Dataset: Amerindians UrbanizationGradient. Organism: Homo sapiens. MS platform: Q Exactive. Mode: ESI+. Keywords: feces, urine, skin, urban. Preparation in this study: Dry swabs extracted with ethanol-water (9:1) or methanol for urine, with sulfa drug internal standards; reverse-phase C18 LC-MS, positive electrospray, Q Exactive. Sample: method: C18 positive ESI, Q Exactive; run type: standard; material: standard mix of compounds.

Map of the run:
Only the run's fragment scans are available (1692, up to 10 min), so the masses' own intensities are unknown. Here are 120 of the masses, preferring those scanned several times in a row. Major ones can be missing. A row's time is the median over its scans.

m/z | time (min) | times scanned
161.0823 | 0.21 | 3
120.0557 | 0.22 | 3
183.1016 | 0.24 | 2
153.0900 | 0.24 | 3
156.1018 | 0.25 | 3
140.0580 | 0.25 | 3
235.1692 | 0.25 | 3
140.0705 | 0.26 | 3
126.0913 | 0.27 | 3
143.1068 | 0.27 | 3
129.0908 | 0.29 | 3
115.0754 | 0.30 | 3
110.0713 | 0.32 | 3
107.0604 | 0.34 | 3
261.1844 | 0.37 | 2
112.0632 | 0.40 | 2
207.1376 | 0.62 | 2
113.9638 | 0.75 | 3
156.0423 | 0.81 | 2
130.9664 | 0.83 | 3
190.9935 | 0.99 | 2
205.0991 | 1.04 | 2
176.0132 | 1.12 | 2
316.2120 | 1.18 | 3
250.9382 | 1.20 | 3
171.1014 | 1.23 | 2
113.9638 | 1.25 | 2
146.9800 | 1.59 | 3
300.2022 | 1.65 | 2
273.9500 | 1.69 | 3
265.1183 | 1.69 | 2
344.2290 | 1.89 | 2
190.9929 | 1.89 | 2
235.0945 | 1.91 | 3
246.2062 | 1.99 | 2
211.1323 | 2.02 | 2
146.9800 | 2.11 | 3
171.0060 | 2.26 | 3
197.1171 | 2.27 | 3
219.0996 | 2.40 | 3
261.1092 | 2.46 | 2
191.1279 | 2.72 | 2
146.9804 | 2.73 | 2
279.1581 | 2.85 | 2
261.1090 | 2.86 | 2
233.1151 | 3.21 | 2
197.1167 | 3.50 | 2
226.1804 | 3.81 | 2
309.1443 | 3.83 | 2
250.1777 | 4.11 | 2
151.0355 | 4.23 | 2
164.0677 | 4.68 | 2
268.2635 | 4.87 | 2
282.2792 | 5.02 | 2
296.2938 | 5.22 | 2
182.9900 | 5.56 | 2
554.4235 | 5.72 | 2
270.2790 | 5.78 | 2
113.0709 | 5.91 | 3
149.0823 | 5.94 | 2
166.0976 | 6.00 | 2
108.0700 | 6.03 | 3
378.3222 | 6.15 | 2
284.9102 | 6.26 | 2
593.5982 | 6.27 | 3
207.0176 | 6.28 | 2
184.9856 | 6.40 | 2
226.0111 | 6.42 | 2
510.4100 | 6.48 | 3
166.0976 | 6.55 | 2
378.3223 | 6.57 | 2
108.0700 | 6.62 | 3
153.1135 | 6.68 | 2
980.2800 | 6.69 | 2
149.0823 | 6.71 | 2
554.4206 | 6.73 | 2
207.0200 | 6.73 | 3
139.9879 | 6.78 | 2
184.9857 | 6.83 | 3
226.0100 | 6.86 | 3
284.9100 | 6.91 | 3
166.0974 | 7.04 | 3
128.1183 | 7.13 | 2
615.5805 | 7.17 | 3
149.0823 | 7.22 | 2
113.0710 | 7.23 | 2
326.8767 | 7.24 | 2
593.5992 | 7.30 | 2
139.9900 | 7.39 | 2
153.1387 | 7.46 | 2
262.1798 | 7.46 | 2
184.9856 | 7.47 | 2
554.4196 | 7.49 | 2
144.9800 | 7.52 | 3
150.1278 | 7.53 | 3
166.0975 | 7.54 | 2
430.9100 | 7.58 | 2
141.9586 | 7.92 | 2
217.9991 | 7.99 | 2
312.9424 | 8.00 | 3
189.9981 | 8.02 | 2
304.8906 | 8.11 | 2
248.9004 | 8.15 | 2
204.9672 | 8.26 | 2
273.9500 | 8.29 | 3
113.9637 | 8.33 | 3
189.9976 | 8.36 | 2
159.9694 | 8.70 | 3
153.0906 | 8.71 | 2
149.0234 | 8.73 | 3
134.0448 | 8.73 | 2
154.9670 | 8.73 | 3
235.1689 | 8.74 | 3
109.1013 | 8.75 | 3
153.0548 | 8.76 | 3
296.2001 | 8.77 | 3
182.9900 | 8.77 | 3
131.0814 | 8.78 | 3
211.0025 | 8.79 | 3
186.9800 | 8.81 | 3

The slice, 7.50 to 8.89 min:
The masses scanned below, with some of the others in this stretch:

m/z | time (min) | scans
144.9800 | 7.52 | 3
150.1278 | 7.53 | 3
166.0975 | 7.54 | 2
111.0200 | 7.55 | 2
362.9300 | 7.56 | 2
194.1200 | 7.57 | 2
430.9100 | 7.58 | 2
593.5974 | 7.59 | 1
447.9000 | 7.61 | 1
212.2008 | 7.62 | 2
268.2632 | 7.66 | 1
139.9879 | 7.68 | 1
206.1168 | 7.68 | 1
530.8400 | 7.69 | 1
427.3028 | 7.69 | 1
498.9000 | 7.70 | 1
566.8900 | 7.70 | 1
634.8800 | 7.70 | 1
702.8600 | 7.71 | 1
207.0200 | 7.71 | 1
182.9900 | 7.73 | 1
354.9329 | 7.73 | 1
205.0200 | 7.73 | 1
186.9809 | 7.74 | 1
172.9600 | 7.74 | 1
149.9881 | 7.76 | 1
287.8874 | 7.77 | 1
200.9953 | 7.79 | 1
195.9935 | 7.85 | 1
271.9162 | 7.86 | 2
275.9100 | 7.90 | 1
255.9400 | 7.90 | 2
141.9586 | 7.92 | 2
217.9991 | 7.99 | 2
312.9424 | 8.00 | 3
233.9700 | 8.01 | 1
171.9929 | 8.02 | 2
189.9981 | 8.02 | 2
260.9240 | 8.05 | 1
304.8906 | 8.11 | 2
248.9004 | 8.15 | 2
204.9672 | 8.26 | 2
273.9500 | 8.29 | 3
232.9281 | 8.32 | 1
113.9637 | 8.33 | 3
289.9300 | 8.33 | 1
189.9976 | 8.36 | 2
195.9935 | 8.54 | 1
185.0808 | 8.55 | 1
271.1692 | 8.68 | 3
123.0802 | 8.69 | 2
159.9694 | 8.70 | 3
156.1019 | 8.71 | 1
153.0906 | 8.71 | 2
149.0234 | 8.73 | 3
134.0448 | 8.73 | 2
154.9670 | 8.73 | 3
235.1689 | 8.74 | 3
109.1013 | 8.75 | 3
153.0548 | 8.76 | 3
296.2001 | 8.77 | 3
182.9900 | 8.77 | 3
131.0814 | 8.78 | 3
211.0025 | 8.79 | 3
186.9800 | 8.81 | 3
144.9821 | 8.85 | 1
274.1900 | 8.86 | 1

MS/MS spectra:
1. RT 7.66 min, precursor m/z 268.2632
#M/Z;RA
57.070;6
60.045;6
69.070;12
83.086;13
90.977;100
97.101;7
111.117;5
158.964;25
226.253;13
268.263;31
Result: Best ion formula, uncertain: C17H34NO+. Much of the strong signal is not assigned to this ion.

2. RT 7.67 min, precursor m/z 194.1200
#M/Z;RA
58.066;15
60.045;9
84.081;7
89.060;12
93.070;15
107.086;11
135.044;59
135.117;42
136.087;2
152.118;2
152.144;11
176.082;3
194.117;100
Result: Best ion formula, uncertain: C11H16NO2+.
Annotated peaks: 194.117 precursor; 135.117 C10H15+ (loss of CHNO2); 135.044 C8H7O2+ (loss of C3H9N); 107.086 C8H11+ (loss of C3H5NO2); 93.070 C7H9+ (loss of C4H7NO2); 84.081 C5H10N+ (loss of C6H6O2); 60.045 C2H6NO+ (loss of C9H10O); 58.066 C3H8N+ (loss of C8H8O2)

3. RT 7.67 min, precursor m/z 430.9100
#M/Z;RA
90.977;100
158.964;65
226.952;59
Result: Reads as salt cluster ion.

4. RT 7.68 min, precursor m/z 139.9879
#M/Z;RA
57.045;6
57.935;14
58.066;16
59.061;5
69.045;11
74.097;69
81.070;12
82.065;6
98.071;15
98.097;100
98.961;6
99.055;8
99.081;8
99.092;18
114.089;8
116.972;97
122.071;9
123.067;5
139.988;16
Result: Probably not a sample metabolite as such: nickel adduct ion, NiC4H6N2+.

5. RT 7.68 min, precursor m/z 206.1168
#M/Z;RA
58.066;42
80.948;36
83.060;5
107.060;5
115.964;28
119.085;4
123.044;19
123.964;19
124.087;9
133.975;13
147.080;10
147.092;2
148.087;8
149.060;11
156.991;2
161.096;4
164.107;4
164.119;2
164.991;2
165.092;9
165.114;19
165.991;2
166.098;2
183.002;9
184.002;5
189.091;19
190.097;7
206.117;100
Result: Best ion formula, uncertain: C12H16NO2+.

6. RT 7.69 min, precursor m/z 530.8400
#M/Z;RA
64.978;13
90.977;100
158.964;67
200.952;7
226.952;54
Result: Probably not a sample metabolite as such: salt cluster ion, C5H9O12Cl2Na7K+.

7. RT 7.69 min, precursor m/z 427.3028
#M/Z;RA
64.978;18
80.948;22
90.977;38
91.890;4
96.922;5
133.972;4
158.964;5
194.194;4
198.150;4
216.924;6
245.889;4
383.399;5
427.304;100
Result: The ion is C22H44NaO6+. This ion alone may not settle the call.

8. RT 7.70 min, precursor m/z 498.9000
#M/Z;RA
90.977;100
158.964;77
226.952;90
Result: Reads as salt cluster ion.

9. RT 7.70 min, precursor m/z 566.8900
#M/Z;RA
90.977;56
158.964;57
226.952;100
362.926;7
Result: Reads as salt cluster ion.

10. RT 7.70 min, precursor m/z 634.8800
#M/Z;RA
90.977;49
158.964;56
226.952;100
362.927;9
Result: Reads as salt cluster ion.

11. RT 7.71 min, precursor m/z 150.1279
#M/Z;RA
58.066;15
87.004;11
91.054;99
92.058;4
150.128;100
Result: [M]+ of C10H16N; best candidate, uncertain: Benzyltrimethylammonium, C[N+](C)(C)Cc1ccccc1.
Annotated peaks: 150.128 precursor; 91.054 C7H7+ (loss of C3H9N); 58.066 C3H8N+ (loss of C7H8)
Possible structures for C10H16N [M]+ (probability): Benzyltrimethylammonium, C[N+](C)(C)Cc1ccccc1, p=0.63; something else, p=0.37

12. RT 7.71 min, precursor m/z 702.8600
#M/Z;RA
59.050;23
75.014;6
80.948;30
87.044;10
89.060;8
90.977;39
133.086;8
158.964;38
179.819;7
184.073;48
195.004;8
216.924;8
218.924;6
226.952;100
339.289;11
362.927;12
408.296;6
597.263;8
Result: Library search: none. Formula: undetermined. Small ions: 133.086 C6H13O3+, 89.060 C4H9O2+, 87.044 C4H7O2+, 59.050 C3H7O+.

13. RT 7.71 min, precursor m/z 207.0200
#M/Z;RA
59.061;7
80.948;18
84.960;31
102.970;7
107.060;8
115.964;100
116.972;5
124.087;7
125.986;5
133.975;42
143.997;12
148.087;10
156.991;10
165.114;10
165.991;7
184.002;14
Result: Reads as inorganic or metal-containing ion.

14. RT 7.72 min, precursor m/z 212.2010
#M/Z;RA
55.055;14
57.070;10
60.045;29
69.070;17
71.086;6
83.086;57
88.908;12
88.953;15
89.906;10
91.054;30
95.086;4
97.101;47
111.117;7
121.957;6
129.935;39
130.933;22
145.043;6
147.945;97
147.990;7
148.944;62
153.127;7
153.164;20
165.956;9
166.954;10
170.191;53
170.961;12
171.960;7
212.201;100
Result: C13H26NO+; most likely C13H25NO as [M+H]+. No structure assigned.

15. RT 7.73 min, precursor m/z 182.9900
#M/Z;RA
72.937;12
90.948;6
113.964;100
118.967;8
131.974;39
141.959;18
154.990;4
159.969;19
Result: Reads as inorganic or metal-containing ion.

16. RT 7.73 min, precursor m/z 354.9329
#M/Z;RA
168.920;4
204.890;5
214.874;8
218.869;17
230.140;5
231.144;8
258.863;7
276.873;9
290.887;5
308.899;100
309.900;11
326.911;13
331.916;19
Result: Reads as inorganic or metal-containing ion.

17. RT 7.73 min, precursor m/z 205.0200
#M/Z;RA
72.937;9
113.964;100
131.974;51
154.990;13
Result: Reads as inorganic or metal-containing ion.

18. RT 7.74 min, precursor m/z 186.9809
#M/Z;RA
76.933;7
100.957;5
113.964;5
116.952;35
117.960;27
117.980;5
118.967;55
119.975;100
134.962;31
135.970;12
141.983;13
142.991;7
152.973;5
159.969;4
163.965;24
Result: Reads as inorganic or metal-containing ion.

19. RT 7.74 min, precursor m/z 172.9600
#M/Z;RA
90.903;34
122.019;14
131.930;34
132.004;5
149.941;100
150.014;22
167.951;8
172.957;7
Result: Reads as inorganic or metal-containing ion.

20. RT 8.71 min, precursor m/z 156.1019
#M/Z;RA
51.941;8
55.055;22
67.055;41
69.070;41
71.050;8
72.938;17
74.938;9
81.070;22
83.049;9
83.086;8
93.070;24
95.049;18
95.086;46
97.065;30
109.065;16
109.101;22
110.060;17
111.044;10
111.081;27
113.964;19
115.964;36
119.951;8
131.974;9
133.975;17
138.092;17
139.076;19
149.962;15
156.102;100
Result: The ion is C8H14NO2+.
Annotated peaks: 156.102 precursor; 139.076 C8H11O2+ (loss of NH3); 138.092 C8H12NO+ (loss of H2O); 111.081 C7H11O+ (loss of CH3NO); 111.044 C6H7O2+ (loss of C2H7N); 110.060 C6H8NO+ (loss of C2H6O); 109.065 C7H9O+ (loss of CH5NO); 97.065 C6H9O+ (loss of C2H5NO); 95.086 C7H11+ (loss of CH3NO2); 95.049 C6H7O+ (loss of C2H7NO); 93.070 C7H9+ (loss of CH5NO2); 83.086 C6H11+ (loss of C2H3NO2); 83.049 C5H7O+ (loss of C3H7NO); 81.070 C6H9+ (loss of C2H5NO2); 71.050 C4H7O+ (loss of C4H7NO); 69.070 C5H9+ (loss of C3H5NO2); 67.055 C5H7+ (loss of C3H7NO2); 55.055 C4H7+ (loss of C4H7NO2)

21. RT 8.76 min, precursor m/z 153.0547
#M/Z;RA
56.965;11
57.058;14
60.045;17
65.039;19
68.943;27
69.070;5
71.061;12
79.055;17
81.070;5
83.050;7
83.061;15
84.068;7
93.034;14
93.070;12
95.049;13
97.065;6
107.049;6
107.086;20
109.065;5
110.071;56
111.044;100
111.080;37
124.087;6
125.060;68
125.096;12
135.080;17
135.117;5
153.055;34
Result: C8H9O3+; most likely C8H8O3 as [M+H]+. No structure assigned.
Annotated peaks: 153.055 precursor; 125.060 C7H9O2+ (loss of CO); 111.044 C6H7O2+ (loss of C2H2O); 109.065 C7H9O+ (loss of CO2); 107.049 C7H7O+ (loss of CH2O2); 97.065 C6H9O+ (loss of C2O2); 95.049 C6H7O+ (loss of C2H2O2); 93.034 C6H5O+ (loss of C2H4O2); 83.050 C5H7O+ (loss of C3H2O2); 81.070 C6H9+ (loss of C2O3); 79.055 C6H7+ (loss of C2H2O3); 69.070 C5H9+ (loss of C3O3); 65.039 C5H5+ (loss of C3H4O3)
Possible structures for C8H8O3 [M+H]+ (probability): Vanillin, COc1cc(C=O)ccc1O, p=0.19; something else, p=0.81

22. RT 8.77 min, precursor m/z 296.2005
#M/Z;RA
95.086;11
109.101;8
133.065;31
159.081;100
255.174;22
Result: Best ion formula, uncertain: C20H26NO+.
Annotated peaks: 255.174 C18H23O+ (loss of C2H3N); 159.081 C11H11O+ (loss of C9H15N); 133.065 C9H9O+ (loss of C11H17N); 109.101 C8H13+ (loss of C12H13NO); 95.086 C7H11+

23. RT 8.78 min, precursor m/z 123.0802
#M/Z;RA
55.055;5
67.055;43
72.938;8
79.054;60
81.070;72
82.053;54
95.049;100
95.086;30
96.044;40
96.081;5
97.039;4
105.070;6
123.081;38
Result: The ion is C8H11O+.
Annotated peaks: 123.081 precursor; 105.070 C8H9+ (loss of H2O); 95.086 C7H11+ (loss of CO); 95.049 C6H7O+ (loss of C2H4); 81.070 C6H9+ (loss of C2H2O); 79.054 C6H7+ (loss of C2H4O); 67.055 C5H7+ (loss of C3H4O); 55.055 C4H7+ (loss of C4H4O)

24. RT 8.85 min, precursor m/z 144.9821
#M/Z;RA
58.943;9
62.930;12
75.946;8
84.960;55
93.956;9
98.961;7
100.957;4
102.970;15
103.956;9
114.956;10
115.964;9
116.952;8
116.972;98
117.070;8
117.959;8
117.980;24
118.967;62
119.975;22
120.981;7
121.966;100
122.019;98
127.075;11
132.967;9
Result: Reads as inorganic or metal-containing ion.

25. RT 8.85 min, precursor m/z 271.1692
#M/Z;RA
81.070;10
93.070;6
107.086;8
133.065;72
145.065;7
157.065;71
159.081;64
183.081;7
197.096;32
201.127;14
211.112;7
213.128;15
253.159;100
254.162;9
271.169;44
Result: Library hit: Estrone; C18H22O2; [M+H]+; CC12CCC3c4ccc(O)cc4CCC3C1CCC2=O. No standard was run, so an isomer is possible.
Annotated peaks: 271.169 precursor; 253.159 C18H21O+ (loss of H2O); 213.128 C15H17O+ (loss of C3H6O); 211.112 C15H15O+ (loss of C3H8O); 201.127 C14H17O+ (loss of C4H6O); 197.096 C14H13O+ (loss of C4H10O); 183.081 C13H11O+ (loss of C5H12O); 159.081 C11H11O+ (loss of C7H12O); 157.065 C11H9O+ (loss of C7H14O); 145.065 C10H9O+ (loss of C8H14O); 133.065 C9H9O+ (loss of C9H14O); 107.086 C8H11+ (loss of C10H12O2); 93.070 C7H9+ (loss of C11H14O2); 81.070 C6H9+ (loss of C12H14O2)

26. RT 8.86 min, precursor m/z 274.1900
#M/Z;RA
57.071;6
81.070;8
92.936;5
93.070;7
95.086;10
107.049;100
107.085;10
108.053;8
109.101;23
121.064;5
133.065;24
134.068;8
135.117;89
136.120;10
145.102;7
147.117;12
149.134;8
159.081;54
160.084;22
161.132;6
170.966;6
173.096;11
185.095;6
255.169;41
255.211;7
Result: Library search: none. Formula: undetermined. Small ions: 161.132 C12H17+, 147.117 C11H15+, 135.117 C10H15+, 109.101 C8H13+, 107.085 C8H11+, 107.049 C7H7O+, 95.086 C7H11+, 93.070 C7H9+, 81.070 C6H9+, 57.071 C4H9+.

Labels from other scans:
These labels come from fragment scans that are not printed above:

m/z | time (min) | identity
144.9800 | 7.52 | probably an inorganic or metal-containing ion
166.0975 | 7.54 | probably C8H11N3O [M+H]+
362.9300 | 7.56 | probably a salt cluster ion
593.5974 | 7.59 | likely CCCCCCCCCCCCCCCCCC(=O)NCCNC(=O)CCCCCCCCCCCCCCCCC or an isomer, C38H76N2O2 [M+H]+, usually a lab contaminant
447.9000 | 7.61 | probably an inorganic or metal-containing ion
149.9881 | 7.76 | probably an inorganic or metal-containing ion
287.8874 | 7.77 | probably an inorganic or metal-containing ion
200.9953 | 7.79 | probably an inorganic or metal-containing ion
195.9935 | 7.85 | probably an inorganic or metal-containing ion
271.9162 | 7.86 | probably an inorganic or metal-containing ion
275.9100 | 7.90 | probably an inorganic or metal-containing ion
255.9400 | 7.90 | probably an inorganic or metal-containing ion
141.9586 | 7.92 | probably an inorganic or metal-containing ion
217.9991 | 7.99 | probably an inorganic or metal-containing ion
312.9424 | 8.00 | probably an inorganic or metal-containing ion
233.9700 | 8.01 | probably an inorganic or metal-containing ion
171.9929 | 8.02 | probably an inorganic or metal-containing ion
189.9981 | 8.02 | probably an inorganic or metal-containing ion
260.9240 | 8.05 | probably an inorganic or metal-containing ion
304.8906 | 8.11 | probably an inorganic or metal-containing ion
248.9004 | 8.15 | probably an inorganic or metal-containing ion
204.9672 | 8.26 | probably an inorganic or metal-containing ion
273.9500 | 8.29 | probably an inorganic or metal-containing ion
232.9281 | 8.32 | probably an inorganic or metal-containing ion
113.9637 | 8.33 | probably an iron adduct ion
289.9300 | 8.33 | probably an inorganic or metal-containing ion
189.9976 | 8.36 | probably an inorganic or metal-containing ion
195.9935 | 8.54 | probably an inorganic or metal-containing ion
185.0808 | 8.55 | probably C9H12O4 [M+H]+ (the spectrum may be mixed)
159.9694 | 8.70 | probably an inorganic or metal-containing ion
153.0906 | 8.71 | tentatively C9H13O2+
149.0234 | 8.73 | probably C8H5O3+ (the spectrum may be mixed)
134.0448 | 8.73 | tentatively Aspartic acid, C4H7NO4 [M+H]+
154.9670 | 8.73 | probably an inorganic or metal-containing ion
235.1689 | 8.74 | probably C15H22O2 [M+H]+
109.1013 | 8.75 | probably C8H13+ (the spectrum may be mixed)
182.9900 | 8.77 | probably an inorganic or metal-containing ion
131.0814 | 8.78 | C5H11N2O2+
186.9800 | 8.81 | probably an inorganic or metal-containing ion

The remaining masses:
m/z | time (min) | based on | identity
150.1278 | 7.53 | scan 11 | tentatively Benzyltrimethylammonium, C10H16N [M]+, usually a lab contaminant
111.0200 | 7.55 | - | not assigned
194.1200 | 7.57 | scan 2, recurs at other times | tentatively C11H16NO2+ (perhaps background, or a peak's tail)
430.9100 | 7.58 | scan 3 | probably a salt cluster ion
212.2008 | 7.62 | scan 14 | probably C13H25NO [M+H]+
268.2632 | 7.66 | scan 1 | tentatively C17H34NO+ (the spectrum may be mixed)
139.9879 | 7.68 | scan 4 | probably a nickel adduct ion
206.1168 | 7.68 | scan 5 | tentatively C12H16NO2+
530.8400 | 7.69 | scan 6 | probably a salt cluster ion
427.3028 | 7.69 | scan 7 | probably C22H44NaO6+
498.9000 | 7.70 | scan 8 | probably a salt cluster ion
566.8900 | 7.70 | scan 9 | probably a salt cluster ion
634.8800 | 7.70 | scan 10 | probably a salt cluster ion
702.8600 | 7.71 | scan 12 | not assigned
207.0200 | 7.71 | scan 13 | probably an inorganic or metal-containing ion
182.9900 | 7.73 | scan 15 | probably an inorganic or metal-containing ion
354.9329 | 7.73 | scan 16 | probably an inorganic or metal-containing ion
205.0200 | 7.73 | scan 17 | probably an inorganic or metal-containing ion
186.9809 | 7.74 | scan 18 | probably an inorganic or metal-containing ion
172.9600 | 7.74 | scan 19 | probably an inorganic or metal-containing ion
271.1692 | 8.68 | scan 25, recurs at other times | putatively Estrone, C18H22O2 [M+H]+ (perhaps background, or a peak's tail)
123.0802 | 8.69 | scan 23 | C8H11O+
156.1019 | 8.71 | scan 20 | C8H14NO2+
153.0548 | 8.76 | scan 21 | probably C8H8O3 [M+H]+
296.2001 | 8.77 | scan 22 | tentatively C20H26NO+
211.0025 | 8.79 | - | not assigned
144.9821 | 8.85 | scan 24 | probably an inorganic or metal-containing ion
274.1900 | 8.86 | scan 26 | not assigned